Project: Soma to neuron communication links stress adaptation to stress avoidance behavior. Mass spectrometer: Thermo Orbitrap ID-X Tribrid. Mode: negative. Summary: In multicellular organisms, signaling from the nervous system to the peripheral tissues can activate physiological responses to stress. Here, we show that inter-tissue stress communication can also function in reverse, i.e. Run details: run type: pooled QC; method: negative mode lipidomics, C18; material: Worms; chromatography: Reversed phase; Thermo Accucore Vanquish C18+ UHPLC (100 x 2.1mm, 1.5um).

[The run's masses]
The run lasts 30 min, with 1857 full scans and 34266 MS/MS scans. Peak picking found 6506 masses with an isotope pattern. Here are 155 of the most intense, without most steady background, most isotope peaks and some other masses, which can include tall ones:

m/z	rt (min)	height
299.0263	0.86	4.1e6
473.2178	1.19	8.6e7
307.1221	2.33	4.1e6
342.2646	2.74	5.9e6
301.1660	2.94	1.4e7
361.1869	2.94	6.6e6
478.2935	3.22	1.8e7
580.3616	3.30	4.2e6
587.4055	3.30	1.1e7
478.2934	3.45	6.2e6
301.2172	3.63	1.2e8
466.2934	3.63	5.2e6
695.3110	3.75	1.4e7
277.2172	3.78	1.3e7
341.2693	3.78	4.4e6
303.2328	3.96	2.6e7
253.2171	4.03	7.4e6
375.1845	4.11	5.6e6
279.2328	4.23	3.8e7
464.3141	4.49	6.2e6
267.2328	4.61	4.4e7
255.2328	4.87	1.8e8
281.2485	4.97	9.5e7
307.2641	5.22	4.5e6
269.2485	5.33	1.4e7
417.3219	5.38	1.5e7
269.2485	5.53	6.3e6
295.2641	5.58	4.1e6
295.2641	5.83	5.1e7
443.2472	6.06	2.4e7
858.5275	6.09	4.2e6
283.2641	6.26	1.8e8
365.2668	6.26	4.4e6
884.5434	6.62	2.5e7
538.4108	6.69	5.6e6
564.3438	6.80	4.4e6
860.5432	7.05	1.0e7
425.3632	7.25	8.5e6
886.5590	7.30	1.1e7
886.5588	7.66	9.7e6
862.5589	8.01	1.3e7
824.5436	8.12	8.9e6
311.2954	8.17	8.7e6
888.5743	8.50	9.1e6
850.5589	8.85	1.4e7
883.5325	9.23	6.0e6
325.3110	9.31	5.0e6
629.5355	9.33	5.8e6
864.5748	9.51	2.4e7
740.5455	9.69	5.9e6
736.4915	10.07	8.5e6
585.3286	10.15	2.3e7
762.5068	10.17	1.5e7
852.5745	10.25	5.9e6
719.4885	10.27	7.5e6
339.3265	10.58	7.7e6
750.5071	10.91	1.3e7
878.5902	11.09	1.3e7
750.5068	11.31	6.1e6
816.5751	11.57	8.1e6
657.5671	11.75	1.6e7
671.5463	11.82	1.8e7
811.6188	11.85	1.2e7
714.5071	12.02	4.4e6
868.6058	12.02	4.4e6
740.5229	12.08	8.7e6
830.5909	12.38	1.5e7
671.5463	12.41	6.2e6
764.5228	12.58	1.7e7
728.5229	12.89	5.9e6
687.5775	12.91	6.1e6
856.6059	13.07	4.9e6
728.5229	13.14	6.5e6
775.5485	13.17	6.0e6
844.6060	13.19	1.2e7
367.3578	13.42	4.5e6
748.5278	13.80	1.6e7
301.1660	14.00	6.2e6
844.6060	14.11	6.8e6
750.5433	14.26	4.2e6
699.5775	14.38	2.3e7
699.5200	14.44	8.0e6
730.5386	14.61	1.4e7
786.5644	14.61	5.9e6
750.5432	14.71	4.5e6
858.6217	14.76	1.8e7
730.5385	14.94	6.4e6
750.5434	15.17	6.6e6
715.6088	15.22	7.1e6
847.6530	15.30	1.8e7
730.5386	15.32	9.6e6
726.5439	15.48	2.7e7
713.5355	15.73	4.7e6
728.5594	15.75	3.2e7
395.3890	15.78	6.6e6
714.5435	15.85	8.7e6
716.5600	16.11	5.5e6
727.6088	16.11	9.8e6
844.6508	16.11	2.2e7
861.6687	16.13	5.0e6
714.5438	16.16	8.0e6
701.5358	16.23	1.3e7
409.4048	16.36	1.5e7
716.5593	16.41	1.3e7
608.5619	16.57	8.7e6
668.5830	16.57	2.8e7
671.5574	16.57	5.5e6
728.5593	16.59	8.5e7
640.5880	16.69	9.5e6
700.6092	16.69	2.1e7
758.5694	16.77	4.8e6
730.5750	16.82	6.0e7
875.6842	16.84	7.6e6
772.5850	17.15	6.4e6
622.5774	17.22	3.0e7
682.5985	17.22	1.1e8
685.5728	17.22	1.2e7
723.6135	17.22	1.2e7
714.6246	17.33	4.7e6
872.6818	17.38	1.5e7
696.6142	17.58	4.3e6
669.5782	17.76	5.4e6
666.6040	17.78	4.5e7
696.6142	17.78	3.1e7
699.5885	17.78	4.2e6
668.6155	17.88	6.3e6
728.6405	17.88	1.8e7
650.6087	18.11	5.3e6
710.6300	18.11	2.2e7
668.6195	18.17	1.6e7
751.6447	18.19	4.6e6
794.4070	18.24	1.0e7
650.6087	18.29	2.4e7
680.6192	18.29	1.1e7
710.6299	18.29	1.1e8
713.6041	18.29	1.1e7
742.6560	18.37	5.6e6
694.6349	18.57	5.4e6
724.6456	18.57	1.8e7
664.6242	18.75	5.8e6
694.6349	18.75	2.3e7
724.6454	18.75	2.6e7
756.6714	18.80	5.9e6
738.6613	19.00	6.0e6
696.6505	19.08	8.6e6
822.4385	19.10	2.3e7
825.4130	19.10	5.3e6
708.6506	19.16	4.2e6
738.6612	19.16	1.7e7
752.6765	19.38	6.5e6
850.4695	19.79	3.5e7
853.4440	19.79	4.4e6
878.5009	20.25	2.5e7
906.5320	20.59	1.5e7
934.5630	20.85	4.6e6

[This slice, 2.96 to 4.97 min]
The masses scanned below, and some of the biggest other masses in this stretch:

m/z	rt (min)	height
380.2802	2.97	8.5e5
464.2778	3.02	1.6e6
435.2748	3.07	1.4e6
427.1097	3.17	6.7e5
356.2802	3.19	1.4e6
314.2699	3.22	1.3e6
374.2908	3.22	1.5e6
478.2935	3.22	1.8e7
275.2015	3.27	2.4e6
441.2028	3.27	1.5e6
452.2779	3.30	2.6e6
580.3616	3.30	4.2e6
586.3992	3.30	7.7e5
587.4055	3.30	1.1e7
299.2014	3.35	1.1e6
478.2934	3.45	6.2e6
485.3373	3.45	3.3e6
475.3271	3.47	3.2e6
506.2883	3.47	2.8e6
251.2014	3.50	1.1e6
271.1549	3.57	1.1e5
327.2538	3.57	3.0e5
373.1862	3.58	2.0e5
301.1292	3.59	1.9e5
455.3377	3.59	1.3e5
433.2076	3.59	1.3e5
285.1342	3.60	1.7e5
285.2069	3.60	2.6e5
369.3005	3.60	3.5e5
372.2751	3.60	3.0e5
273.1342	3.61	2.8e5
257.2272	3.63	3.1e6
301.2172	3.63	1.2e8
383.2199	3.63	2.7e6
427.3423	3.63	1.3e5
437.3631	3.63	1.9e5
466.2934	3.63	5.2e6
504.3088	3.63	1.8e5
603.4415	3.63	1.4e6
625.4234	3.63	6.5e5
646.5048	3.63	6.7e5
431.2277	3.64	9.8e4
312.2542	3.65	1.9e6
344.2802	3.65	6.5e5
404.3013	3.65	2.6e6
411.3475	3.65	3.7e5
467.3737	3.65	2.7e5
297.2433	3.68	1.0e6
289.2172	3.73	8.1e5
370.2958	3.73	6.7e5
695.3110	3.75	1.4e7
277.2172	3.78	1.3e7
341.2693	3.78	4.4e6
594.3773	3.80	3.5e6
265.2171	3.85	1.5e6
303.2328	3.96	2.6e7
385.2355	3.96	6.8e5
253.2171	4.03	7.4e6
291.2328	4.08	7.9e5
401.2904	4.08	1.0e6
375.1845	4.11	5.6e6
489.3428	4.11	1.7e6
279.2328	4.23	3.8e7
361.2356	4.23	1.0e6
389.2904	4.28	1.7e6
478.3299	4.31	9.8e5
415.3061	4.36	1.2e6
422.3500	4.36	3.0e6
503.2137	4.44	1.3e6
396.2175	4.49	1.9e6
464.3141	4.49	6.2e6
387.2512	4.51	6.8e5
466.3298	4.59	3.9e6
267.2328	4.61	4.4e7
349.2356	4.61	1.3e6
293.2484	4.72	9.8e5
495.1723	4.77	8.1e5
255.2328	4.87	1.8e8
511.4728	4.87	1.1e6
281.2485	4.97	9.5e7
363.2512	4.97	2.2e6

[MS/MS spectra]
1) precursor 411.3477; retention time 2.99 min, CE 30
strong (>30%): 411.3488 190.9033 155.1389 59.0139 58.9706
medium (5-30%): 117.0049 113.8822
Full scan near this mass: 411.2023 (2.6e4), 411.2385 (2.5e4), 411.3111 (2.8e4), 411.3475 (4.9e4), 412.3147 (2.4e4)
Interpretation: Best ion formula, uncertain: C25H47O4-. A better scan would help confirm this. Some main peaks are unassigned, so the spectrum may be mixed. The spectrum may be mixed.

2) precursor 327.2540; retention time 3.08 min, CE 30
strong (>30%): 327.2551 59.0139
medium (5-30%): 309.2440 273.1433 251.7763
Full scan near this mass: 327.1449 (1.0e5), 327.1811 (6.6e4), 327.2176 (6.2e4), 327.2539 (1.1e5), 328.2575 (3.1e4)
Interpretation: Assigned ions: 309.2440 C19H33O3-, 59.0139 C2H3O2-. Composition C19H35O4-; not identified further. (p = 0.98)

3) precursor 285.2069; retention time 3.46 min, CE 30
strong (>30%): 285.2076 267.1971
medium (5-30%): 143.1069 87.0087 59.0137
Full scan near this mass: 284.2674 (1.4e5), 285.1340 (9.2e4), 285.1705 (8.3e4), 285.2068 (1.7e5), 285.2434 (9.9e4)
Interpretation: Precursor loses H2O to 267.1971. Likely formula C16H30O4 ([M-H]-, ion C16H29O4-). (p = 0.70) The spectrum may be mixed.
Possible structures for C16H30O4 [M-H]- (probability): 2-ethylhexanoyl 2-ethylhexaneperoxoate, CCCCC(CC)C(=O)OOC(=O)C(CC)CCCC: 9% | Ascolactone, CCCCCCCCCCCC1CC(O)C(O)C(=O)O1: 4% | other: 87%

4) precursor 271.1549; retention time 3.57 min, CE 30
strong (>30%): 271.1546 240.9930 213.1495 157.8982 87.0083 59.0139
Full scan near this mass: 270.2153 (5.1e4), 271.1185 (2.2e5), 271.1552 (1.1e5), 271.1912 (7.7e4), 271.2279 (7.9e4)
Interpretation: Assigned ions: 213.1495 C12H21O3-, 87.0083 C3H3O3-, 59.0139 C2H3O2-. Best ion formula, uncertain: C14H23O5-. (p = 0.86) The spectrum may be mixed.

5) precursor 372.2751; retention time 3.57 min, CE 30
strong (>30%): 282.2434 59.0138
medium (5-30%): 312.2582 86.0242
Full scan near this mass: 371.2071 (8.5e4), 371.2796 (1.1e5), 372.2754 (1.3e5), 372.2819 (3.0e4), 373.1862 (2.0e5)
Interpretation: Assigned product ions: 282.2434 C17H32NO2-, 86.0242 C3H4NO2-, 59.0138 C2H3O2-. Composition C20H38NO5-; not identified further. (p = 0.96)

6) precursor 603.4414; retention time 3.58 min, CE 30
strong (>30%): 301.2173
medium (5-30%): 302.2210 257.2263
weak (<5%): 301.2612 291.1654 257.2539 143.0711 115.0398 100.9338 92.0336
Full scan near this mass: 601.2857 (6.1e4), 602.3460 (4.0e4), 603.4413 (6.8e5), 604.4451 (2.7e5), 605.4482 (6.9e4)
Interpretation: Composition C40H59O4-; not identified further. (p = 0.99) Likely class: Fatty Acyls.

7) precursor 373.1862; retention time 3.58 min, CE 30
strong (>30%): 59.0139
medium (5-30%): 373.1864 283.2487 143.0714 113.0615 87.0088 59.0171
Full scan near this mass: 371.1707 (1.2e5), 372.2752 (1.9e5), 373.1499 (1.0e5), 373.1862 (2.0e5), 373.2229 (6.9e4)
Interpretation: Assigned ions: 143.0714 C7H11O3-, 113.0615 C6H9O2-, 87.0088 C3H3O3-, 59.0139 C2H3O2-. Composition C18H29O8-; not identified further. (p = 0.98)

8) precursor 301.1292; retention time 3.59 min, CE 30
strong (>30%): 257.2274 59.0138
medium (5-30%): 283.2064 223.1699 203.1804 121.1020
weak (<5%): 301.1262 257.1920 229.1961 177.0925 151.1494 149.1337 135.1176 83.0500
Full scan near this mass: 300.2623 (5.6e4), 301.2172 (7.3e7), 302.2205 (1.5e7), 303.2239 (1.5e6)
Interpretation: Composition C14H21O7-; not identified further. A better scan would help confirm this. The spectrum may be mixed.

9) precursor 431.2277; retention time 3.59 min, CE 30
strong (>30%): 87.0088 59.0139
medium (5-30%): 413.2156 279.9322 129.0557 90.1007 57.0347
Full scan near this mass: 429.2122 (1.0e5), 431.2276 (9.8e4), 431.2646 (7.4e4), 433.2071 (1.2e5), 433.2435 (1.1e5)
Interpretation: Composition C21H35O9-; not identified further. A better scan would help confirm this. (p = 0.98)

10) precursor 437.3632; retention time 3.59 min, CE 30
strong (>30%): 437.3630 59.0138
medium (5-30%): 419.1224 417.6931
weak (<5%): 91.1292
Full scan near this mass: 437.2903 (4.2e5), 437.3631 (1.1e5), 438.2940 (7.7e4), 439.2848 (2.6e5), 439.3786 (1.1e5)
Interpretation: Best ion formula, uncertain: C27H49O4-. (p = 0.66) The spectrum may be mixed.

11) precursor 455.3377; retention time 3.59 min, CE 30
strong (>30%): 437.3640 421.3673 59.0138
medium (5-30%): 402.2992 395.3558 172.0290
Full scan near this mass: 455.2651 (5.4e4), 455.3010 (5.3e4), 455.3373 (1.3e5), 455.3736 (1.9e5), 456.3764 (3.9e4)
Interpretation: Best ion formula, uncertain: C26H47O6-. This ion alone may not settle the call. The spectrum may be mixed.

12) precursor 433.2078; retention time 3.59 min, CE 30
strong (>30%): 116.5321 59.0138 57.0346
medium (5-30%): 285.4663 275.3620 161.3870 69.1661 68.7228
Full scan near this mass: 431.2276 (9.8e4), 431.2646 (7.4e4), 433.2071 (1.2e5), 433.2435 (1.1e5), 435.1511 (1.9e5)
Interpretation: Composition C20H33O10-; not identified further. Some main peaks are unassigned, so the spectrum may be mixed.

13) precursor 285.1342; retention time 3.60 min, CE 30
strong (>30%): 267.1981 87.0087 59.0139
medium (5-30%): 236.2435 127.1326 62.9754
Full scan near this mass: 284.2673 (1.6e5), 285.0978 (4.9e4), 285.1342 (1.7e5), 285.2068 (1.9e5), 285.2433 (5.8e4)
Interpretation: Best ion formula, uncertain: C14H21O6-. A better scan would help confirm this. (p = 0.80) The spectrum may be mixed.

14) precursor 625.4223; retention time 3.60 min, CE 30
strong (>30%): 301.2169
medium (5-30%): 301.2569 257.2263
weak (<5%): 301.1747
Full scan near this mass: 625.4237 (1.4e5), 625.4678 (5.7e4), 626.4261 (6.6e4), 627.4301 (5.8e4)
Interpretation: Composition C40H58NaO4-; not identified further. This ion alone may not settle the call. (p = 0.97)

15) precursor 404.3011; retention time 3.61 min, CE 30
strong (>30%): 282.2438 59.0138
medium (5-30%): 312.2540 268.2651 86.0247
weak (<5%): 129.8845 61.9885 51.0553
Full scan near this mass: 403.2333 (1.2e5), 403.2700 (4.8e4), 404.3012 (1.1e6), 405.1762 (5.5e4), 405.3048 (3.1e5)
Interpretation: Composition C21H42NO6-; not identified further. This ion alone may not settle the call. (p = 0.97)

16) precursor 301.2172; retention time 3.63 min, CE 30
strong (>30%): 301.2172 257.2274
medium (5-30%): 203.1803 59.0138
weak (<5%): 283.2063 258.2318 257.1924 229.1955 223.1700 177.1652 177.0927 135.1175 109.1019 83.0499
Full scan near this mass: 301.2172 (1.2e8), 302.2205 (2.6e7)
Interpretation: C20H30O2, [M-H]-: FA 20:5 or an isomer (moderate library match). (fatty acid)

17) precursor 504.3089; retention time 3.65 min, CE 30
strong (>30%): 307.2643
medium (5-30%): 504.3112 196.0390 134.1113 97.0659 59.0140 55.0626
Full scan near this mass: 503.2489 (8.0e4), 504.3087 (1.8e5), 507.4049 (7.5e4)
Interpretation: Assigned ions: 307.2643 C20H35O2-, 97.0659 C6H9O-, 59.0140 C2H3O2-. lysophosphatidylethanolamine; LPE 20:2; C25H48NO7P; [M-H]-.

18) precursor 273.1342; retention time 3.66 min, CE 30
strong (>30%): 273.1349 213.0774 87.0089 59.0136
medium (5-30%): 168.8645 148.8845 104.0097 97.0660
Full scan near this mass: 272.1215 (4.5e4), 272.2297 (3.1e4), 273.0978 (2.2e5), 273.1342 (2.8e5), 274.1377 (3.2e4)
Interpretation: Composition C13H21O6-; not identified further. (p = 1.00)

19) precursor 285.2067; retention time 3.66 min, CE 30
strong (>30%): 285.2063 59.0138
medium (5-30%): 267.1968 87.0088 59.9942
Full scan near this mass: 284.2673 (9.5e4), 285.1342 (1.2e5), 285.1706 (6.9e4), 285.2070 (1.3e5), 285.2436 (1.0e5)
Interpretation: Composition C16H29O4-; not identified further. (p = 1.00)

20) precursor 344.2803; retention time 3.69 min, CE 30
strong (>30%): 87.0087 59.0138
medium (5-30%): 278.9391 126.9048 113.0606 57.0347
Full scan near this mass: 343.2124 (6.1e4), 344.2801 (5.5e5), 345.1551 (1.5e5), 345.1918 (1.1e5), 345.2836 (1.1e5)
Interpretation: Composition C19H38NO4-; not identified further. (p = 0.95)

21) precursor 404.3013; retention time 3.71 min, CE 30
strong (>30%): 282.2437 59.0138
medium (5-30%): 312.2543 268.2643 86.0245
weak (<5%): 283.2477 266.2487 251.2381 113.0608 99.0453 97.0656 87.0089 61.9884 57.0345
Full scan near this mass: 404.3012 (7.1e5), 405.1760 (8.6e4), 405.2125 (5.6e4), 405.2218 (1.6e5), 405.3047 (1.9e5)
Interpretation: Composition C21H42NO6-; not identified further. This ion alone may not settle the call. (p = 0.98)

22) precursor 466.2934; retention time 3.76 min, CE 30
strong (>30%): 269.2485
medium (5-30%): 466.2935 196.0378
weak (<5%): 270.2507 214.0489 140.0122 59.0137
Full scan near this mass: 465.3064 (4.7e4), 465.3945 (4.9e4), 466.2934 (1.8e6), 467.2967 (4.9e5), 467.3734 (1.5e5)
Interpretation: lysophosphatidylethanolamine; LPE 17:0; C22H46NO7P; [M-H]-.

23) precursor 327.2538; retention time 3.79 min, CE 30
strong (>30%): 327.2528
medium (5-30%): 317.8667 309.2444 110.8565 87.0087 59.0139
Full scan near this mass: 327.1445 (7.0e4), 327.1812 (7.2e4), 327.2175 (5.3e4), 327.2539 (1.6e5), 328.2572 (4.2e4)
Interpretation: Composition C19H35O4-; not identified further. (p = 0.97)

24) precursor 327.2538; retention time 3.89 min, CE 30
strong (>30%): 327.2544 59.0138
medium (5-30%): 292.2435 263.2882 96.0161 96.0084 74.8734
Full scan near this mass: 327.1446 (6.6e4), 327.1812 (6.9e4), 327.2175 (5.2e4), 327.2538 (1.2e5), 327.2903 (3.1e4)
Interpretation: Best ion formula, uncertain: C19H35O4-. The spectrum may be mixed.

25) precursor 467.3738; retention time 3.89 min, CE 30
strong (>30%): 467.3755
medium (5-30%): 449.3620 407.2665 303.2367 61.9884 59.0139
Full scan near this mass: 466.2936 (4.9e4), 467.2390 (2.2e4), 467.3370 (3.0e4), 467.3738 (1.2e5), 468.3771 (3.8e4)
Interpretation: Best ion formula, uncertain: C28H51O5-. A better scan would help confirm this.

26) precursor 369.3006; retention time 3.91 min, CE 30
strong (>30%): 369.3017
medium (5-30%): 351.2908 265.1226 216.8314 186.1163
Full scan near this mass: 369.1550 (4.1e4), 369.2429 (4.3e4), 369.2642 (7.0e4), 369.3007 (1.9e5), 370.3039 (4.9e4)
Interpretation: Precursor loses H2O to 351.2908. Likely formula C22H42O4 ([M-H]-, ion C22H41O4-). The spectrum may be mixed.

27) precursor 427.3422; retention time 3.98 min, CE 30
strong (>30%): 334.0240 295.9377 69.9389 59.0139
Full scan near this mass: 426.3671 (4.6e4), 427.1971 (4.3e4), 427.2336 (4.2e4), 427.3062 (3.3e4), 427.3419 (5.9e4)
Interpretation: Composition C25H47O5-; not identified further. A better scan would help confirm this. Some main peaks are unassigned, so the spectrum may be mixed. The spectrum may be mixed.

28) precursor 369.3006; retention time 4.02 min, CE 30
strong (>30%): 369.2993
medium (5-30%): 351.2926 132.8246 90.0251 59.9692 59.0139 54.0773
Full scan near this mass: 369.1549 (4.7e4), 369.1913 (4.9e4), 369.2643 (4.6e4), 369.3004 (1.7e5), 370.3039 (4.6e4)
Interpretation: Best ion formula, uncertain: C22H41O4-. The spectrum may be mixed.

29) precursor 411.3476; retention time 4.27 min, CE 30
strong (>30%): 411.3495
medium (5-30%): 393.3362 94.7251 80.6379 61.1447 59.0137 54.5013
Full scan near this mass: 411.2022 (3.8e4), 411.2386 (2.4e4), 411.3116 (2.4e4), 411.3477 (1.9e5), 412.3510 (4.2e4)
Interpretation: Precursor loses H2O to 393.3362. Fragments: 393.3362 C25H45O3-, 59.0137 C2H3O2-. Composition C25H47O4-; not identified further.

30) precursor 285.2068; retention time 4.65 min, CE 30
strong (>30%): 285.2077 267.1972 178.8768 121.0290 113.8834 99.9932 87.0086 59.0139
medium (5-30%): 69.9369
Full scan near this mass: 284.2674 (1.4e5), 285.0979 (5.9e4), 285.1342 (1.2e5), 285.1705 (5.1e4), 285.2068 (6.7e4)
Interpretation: Composition C16H29O4-; not identified further. (p = 1.00)

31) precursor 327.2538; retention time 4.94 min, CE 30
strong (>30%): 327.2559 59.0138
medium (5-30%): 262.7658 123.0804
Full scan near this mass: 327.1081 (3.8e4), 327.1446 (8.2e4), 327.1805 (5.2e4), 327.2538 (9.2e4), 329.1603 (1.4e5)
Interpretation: Composition C19H35O4-; not identified further. (p = 0.96)

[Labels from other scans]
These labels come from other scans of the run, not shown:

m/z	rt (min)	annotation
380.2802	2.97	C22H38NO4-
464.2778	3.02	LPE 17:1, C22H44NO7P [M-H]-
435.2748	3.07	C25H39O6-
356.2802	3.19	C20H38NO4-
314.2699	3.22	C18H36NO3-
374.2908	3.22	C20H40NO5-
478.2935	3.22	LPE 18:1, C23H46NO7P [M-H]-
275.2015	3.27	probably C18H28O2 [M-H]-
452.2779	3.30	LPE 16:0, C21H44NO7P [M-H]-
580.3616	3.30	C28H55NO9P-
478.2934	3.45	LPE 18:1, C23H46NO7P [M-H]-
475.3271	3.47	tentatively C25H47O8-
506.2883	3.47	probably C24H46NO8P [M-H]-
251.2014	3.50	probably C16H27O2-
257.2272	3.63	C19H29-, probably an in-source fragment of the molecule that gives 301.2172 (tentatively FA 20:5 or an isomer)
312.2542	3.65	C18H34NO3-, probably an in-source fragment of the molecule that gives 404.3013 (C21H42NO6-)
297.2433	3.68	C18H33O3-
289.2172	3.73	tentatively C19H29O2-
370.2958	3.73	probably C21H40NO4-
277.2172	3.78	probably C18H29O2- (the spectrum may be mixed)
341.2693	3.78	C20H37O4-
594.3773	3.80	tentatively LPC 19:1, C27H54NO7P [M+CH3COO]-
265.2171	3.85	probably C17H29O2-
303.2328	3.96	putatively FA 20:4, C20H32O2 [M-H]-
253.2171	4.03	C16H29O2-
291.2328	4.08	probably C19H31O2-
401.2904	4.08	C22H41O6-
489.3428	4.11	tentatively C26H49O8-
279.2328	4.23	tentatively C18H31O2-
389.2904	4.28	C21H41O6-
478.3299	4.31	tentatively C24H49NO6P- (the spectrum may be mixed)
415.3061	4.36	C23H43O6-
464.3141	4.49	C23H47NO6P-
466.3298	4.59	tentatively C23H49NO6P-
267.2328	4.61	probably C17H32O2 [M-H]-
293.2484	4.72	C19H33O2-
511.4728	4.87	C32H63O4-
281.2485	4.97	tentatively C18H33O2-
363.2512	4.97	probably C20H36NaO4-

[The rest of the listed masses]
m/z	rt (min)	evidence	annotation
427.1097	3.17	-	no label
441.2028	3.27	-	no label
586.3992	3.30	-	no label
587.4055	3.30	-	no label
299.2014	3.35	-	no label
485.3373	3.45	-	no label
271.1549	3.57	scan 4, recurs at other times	tentatively C14H23O5- (the spectrum may be mixed) (perhaps background, or a peak's tail)
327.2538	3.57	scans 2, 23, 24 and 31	C19H35O4-
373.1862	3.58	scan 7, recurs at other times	C18H29O8- (perhaps background, or a peak's tail)
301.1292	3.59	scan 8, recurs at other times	probably C14H21O7- (the spectrum may be mixed) (perhaps background, or a peak's tail)
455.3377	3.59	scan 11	tentatively C26H47O6- (the spectrum may be mixed)
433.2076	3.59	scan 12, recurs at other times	probably C20H33O10- (the spectrum may be mixed) (perhaps background, or a peak's tail)
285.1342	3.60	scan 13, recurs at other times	tentatively C14H21O6- (the spectrum may be mixed) (perhaps background, or a peak's tail)
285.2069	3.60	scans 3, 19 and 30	probably C16H30O4 [M-H]- (the spectrum may be mixed)
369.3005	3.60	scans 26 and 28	probably C22H42O4 [M-H]- (the spectrum may be mixed)
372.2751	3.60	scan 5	C20H38NO5-
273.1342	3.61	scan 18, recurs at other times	C13H21O6- (perhaps background, or a peak's tail)
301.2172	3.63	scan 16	tentatively FA 20:5 or an isomer, C20H30O2 [M-H]-
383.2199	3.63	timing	probably [M-H+CH3COONa]- of the molecule that gives 301.2172 (tentatively FA 20:5 or an isomer)
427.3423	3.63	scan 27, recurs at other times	probably C25H47O5- (the spectrum may be mixed) (perhaps background, or a peak's tail)
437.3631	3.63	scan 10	tentatively C27H49O4- (the spectrum may be mixed)
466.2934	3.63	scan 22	LPE 17:0, C22H46NO7P [M-H]-
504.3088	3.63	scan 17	LPE 20:2, C25H48NO7P [M-H]-
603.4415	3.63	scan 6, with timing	probably [2M-H]- of the molecule that gives 301.2172 (tentatively FA 20:5 or an isomer)
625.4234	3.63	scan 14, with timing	probably [2M+Na-2H]- of the molecule that gives 301.2172 (tentatively FA 20:5 or an isomer)
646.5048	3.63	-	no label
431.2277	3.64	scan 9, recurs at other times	probably C21H35O9- (perhaps background, or a peak's tail)
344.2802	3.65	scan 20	C19H38NO4-
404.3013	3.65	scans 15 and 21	probably C21H42NO6-
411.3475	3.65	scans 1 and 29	tentatively C25H47O4- (the spectrum may be mixed)
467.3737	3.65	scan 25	tentatively C28H51O5-
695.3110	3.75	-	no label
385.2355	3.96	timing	probably [M-H+CH3COONa]- of the molecule that gives 303.2328 (putatively FA 20:4)
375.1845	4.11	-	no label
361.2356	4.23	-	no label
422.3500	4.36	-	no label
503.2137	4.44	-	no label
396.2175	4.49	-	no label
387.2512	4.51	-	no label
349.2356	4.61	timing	probably [M-H+CH3COONa]- of the molecule that gives 267.2328 (C17H32O2)
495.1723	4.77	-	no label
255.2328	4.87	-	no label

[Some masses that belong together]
- At 3.63 min, 5 masses probably come from one molecule, tentatively FA 20:5 or an isomer (C20H30O2): 301.2172 [M-H]-, 383.2199 [M-H+CH3COONa]-, 603.4415 [2M-H]-, 625.4234 [2M+Na-2H]- and 257.2272 fragment.
- At 3.96 min, 2 masses probably come from one molecule, putatively FA 20:4 (C20H32O2): 303.2328 [M-H]- and 385.2355 [M-H+CH3COONa]-.
- At 4.61 min, 2 masses probably come from one molecule, C17H32O2: 267.2328 [M-H]- and 349.2356 [M-H+CH3COONa]-.